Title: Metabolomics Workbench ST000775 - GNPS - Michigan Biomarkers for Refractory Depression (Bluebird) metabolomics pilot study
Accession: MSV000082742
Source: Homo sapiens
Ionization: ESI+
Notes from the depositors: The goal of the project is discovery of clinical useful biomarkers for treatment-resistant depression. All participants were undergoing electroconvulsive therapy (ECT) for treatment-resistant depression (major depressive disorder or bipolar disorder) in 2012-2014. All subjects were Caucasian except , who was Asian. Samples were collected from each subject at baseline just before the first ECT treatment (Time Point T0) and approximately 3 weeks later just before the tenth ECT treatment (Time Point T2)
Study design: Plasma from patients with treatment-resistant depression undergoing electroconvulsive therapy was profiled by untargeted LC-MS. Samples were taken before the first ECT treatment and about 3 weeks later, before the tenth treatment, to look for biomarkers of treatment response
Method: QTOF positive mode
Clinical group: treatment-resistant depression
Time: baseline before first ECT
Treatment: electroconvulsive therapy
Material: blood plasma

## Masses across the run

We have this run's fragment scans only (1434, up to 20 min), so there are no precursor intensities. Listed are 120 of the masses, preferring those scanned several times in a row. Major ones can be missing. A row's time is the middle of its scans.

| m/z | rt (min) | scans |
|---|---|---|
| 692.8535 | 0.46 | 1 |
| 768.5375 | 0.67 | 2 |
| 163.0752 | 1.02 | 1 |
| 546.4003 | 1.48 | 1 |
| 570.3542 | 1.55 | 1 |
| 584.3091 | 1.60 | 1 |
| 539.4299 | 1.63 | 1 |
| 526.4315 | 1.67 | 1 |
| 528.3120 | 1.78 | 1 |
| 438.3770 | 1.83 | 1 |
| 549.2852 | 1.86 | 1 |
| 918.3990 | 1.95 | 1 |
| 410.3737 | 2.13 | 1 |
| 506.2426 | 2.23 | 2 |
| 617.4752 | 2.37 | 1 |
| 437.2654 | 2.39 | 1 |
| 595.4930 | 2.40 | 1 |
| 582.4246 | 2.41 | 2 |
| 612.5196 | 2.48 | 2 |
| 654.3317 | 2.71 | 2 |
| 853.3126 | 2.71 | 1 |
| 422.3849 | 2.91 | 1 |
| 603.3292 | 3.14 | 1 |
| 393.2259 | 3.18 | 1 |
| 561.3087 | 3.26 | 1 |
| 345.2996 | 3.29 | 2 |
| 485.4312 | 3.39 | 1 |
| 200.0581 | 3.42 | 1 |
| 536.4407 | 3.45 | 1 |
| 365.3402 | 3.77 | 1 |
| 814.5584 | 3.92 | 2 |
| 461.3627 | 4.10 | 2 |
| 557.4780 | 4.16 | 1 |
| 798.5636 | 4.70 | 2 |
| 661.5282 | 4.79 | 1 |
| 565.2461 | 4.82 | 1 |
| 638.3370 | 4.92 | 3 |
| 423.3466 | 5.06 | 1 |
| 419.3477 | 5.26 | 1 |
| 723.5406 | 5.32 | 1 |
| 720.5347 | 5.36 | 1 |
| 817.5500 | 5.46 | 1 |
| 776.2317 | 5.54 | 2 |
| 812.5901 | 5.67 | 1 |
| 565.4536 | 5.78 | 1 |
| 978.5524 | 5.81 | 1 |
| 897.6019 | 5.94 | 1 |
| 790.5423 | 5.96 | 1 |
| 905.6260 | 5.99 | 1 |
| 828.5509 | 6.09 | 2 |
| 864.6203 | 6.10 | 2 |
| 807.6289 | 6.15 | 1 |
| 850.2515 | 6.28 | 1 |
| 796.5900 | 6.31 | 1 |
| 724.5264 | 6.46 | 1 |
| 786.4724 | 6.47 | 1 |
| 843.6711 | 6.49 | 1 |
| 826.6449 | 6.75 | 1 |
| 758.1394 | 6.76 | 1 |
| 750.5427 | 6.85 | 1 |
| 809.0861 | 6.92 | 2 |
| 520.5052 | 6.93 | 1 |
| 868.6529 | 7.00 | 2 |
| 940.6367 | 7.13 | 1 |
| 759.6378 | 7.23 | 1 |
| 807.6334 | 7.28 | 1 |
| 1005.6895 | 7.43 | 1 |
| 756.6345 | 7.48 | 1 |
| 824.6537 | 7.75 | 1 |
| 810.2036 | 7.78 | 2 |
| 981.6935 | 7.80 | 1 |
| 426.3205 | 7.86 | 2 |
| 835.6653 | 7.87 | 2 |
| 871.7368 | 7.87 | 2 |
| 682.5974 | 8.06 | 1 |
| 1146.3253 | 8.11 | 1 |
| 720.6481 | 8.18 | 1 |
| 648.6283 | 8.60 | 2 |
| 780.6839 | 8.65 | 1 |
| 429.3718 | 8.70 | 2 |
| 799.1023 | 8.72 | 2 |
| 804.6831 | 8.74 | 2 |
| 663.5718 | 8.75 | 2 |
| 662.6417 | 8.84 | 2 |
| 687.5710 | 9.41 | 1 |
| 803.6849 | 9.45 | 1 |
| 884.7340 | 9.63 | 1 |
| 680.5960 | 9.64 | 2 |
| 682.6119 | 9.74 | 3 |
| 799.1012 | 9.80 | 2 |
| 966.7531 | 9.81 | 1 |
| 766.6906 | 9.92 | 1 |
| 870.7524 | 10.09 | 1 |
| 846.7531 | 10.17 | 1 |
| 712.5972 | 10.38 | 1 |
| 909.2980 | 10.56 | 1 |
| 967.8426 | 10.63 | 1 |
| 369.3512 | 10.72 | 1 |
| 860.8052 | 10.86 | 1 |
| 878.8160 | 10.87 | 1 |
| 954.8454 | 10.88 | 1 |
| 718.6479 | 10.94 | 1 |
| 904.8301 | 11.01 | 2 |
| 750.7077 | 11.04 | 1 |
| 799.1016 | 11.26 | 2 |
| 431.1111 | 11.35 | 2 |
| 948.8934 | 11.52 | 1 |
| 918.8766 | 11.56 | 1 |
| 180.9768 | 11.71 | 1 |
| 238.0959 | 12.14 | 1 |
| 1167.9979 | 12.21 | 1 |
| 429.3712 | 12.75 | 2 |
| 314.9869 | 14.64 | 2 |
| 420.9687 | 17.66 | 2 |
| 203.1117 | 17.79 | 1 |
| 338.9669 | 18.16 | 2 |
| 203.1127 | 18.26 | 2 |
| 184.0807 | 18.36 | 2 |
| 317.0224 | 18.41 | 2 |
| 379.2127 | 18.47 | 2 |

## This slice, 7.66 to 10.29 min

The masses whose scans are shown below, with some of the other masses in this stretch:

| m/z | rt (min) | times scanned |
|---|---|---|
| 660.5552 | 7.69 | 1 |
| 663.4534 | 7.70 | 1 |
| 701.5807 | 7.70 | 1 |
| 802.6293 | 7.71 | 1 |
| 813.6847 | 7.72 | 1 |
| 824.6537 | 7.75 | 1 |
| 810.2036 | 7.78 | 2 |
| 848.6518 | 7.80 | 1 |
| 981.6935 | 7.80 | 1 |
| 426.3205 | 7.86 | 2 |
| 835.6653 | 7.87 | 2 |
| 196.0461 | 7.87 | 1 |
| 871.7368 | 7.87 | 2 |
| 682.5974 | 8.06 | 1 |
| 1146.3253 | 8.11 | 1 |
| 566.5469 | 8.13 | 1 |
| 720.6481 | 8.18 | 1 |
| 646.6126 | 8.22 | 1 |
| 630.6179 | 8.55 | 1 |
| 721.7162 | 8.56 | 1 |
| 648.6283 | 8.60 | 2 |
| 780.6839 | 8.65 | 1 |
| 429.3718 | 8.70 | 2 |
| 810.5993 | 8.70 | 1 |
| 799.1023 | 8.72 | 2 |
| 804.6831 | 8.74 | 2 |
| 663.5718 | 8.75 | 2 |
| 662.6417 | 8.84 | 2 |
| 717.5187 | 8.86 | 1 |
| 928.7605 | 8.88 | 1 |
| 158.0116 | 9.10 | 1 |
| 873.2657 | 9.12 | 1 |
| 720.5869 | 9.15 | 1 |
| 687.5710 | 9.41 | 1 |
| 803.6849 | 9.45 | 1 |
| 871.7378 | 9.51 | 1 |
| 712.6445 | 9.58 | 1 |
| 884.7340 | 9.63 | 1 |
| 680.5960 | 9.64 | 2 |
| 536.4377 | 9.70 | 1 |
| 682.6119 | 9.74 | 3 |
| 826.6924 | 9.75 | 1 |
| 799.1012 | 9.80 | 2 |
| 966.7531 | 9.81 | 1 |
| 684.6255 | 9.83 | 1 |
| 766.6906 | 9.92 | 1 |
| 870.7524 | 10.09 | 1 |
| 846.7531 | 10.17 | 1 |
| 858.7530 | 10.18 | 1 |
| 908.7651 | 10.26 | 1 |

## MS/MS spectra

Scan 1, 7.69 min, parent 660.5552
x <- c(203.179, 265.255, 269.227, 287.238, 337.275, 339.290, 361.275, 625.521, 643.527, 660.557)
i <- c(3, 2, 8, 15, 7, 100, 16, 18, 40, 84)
DG 18:1_20:4, C41H70O5, [M+NH4]+; diacylglycerol by its class-specific fragments.
Annotated peaks:
  269.227 C20H29+
  287.238 C20H31O+
  337.275 C21H37O3+
  339.290 C21H39O3+
  361.275 C23H37O3+
  625.521 C41H69O4+ (H2O + NH3 lost)
  643.527 C41H71O5+ (NH3 lost)
  660.557 precursor

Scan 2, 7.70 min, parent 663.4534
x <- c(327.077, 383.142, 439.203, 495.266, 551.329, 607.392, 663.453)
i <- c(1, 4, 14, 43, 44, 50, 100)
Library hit: Tris(2,4-di-tert-butylphenyl)phosphate; C42H63O4P; [M+H]+; CC(C)(C)c1ccc(OP(=O)(Oc2ccc(C(C)(C)C)cc2C(C)(C)C)Oc2ccc(C(C)(C)C)cc2C(C)(C)C)c(C(C)(C)C)c1. Isomers are not excluded. Belongs to Organic acids and derivatives / Organic phosphoric acids and derivatives.
Annotated peaks:
  383.142 C22H24O4P+
  439.203 C26H32O4P+
  495.266 C30H40O4P+
  551.329 C34H48O4P+
  607.392 C38H56O4P+ (C4H8 lost)
  663.453 precursor

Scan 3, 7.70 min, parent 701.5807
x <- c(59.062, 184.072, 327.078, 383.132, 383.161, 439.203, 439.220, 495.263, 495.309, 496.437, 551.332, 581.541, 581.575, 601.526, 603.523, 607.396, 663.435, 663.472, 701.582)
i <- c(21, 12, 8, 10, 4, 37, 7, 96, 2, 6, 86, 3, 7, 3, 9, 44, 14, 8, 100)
The ion is C43H77N2O5+. Another ion of the same compound would help confirm this.

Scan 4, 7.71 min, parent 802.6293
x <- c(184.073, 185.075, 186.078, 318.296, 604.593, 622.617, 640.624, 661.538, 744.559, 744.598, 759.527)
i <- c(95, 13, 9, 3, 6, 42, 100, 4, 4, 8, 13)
PC 37:1, C45H88NO8P, [M+H]+; phosphatidylcholine by its class-specific fragments. Sum composition; the individual chains are not resolved.
Annotated peaks:
  184.073 C5H15NO4P+
  622.617 C40H80NO3+
  640.624 C40H82NO4+
  744.559 C41H79NO8P+ (C4H10 lost)

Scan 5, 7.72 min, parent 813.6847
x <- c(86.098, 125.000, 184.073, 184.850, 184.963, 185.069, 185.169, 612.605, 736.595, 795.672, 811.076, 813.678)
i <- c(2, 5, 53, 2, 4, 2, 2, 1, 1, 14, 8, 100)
sphingomyelin; SM 42:2;O2; C47H93N2O6P; [M+H]+. Only the total of carbons and double bonds is known.
Annotated peaks:
  125.000 C2H6O4P+
  184.073 C5H15NO4P+
  795.672 C47H92N2O5P+ (H2O lost)
  813.678 precursor

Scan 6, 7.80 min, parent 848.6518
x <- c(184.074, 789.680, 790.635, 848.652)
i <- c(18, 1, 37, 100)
Ion formula probably C50H91NO7P+. A better scan would help confirm this.

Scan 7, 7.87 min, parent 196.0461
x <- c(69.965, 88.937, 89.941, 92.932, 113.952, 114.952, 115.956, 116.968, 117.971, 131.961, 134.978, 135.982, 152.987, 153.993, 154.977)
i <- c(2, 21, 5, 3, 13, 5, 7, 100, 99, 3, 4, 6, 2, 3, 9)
Likely inorganic or metal-containing ion.

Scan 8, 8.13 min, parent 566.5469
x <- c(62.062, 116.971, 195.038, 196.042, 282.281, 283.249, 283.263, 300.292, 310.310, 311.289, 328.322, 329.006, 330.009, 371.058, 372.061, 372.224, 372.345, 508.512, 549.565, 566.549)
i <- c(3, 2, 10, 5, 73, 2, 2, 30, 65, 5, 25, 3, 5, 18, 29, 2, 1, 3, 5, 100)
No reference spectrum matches. Formula candidates: C36H72NO3+, score 0.43.

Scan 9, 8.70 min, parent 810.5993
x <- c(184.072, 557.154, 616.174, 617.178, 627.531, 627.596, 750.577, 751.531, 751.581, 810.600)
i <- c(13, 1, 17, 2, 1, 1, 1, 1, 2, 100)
The ion is C46H85NO8P+.

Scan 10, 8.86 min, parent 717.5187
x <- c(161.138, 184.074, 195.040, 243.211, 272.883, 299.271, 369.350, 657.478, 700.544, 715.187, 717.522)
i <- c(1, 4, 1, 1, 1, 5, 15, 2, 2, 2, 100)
Ion formula probably C45H74KO4+. Another ion of the same compound would help confirm this.

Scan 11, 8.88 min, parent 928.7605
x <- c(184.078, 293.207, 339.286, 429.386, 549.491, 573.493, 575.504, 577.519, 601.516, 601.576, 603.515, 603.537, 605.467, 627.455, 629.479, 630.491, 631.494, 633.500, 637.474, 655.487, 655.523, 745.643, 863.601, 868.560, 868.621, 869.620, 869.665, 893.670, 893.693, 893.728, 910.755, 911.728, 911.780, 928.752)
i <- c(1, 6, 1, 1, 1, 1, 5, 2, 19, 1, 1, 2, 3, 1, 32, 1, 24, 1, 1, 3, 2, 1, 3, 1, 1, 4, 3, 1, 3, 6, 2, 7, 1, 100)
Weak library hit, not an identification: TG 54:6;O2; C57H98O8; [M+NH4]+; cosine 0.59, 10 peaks. No formula scored well. Precursor loses H2O + NH3 to 893.728.

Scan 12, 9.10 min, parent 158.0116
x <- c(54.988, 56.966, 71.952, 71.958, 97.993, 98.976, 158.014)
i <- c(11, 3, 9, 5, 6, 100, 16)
Likely inorganic or metal-containing ion.

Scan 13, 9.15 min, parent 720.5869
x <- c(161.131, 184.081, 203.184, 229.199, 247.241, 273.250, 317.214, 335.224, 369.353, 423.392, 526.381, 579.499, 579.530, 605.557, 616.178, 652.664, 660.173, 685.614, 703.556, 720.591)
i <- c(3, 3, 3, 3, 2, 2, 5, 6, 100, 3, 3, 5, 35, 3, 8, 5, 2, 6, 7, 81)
[M+NH4]+ of C47H74O4; best candidate, uncertain: CCCCCC(O)C=CC1C(=O)C=CC1CC=CCCCC(=O)OC1CCC2(C)C(=CCC3C2CCC2(C)C(C(C)CCCC(C)C)CCC32)C1. A better scan would help confirm this.
Ranked candidates for C47H74O4 [M+NH4]+:
  CCCCCC(O)C=CC1C(=O)C=CC1CC=CCCCC(=O)OC1CCC2(C)C(=CCC3C2CCC2(C)C(C(C)CCCC(C)C)CCC32)C1 (51%)
  none of these (49%)
Annotated peaks:
  335.224 C20H31O4+
  369.353 C27H45+
  720.591 precursor

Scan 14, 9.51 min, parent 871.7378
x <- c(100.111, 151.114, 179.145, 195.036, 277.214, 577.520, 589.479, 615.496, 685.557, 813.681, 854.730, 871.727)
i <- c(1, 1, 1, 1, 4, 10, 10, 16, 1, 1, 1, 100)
Ion formula probably C55H99O7+. Another ion of the same compound would help confirm this.

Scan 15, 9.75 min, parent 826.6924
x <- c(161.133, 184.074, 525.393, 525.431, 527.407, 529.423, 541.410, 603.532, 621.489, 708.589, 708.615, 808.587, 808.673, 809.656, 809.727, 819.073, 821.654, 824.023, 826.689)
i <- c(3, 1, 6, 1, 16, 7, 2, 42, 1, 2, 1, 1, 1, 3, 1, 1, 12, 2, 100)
Ion formula probably C50H93NNaO6+. Another ion of the same compound would help confirm this.
Annotated peaks:
  161.133 C12H17+
  525.393 C32H54NaO4+
  527.407 C32H56NaO4+
  603.532 C37H72NaO4+
  708.589 C44H79NNaO4+
  826.689 precursor

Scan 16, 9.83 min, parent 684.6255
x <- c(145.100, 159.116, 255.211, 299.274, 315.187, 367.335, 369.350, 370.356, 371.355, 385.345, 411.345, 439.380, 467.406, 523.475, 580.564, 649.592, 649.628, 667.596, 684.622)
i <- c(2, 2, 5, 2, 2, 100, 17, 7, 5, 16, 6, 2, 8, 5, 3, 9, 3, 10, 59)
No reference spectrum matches. Formula candidates: C40H82N3O5+, score 0.55. Assuming C40H82N3O5+: fragments: 667.596 C40H79N2O5+, 649.592 C40H77N2O4+, 523.475 C33H63O4+, 385.345 C22H45N2O3+, 369.350 C22H45N2O2+, 255.211 C19H27+.

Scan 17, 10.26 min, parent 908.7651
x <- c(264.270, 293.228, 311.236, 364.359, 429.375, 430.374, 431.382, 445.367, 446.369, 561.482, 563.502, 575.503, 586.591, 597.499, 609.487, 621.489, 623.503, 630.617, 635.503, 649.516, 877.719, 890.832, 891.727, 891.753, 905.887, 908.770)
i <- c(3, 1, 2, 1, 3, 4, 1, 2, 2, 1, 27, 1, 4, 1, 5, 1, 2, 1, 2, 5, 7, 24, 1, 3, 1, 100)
The ion is C58H102NO6+.

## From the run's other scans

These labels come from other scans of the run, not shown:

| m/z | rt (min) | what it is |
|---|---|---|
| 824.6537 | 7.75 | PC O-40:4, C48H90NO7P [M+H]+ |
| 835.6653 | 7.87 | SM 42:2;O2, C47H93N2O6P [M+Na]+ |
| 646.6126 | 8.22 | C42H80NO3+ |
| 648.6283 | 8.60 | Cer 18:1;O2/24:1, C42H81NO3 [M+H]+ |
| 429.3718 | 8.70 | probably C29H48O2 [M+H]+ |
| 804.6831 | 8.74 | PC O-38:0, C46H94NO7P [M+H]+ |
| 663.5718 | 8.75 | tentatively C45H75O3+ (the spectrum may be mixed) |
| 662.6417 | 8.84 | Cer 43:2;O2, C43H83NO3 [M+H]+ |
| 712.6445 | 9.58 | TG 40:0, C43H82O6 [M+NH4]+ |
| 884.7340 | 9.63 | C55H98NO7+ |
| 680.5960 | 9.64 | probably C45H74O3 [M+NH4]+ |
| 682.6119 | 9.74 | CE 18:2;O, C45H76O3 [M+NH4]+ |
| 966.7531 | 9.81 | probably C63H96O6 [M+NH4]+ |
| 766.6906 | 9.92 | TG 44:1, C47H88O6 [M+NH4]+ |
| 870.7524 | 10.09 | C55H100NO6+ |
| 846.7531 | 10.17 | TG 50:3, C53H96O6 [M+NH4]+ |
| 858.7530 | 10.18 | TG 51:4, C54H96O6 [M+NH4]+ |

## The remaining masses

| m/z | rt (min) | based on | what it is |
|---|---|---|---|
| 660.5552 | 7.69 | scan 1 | DG 18:1_20:4, C41H70O5 [M+NH4]+ |
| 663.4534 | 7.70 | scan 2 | putatively Tris(2,4-di-tert-butylphenyl)phosphate, C42H63O4P [M+H]+, usually a lab contaminant |
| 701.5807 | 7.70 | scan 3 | probably C43H77N2O5+ |
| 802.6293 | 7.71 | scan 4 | PC 37:1, C45H88NO8P [M+H]+ |
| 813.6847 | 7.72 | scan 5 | SM 42:2;O2, C47H93N2O6P [M+H]+ |
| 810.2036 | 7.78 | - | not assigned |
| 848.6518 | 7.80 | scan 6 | tentatively C50H91NO7P+ |
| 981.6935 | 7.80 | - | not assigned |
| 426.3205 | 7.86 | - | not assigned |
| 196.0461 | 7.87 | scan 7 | probably an inorganic or metal-containing ion |
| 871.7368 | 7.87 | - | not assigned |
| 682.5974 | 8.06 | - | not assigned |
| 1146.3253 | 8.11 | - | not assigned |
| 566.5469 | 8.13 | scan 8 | not assigned |
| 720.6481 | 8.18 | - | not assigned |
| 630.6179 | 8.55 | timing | probably [M+H-H2O]+ of the molecule that gives 648.6283 (Cer 18:1;O2/24:1) |
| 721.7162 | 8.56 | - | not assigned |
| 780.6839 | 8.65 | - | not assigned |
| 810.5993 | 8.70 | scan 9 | probably C46H85NO8P+ |
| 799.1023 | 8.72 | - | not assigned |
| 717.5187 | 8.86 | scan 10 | tentatively C45H74KO4+ |
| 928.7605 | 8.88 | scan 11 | not assigned |
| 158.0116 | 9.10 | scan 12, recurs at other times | probably an inorganic or metal-containing ion (perhaps background, or a peak's tail) |
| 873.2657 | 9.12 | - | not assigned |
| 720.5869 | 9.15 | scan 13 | tentatively CCCCCC(O)C=CC1C(=O)C=CC1CC=CCCCC(=O)OC1CCC2(C)C(=CCC3C2CCC2(C)C(C(C)CCCC(C)C)CCC32)C1, C47H74O4 [M+NH4]+ |
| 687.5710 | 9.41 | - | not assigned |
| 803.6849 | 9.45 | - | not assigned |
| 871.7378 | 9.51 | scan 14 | tentatively C55H99O7+ |
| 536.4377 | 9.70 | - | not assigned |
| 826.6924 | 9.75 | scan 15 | tentatively C50H93NNaO6+ |
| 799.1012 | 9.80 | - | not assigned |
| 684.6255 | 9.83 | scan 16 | not assigned |
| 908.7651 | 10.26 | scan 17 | probably C58H102NO6+ |

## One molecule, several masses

- At 8.60 min, 2 masses probably come from one molecule, Cer 18:1;O2/24:1 (C42H81NO3): 648.6283 [M+H]+ and 630.6179 [M+H-H2O]+.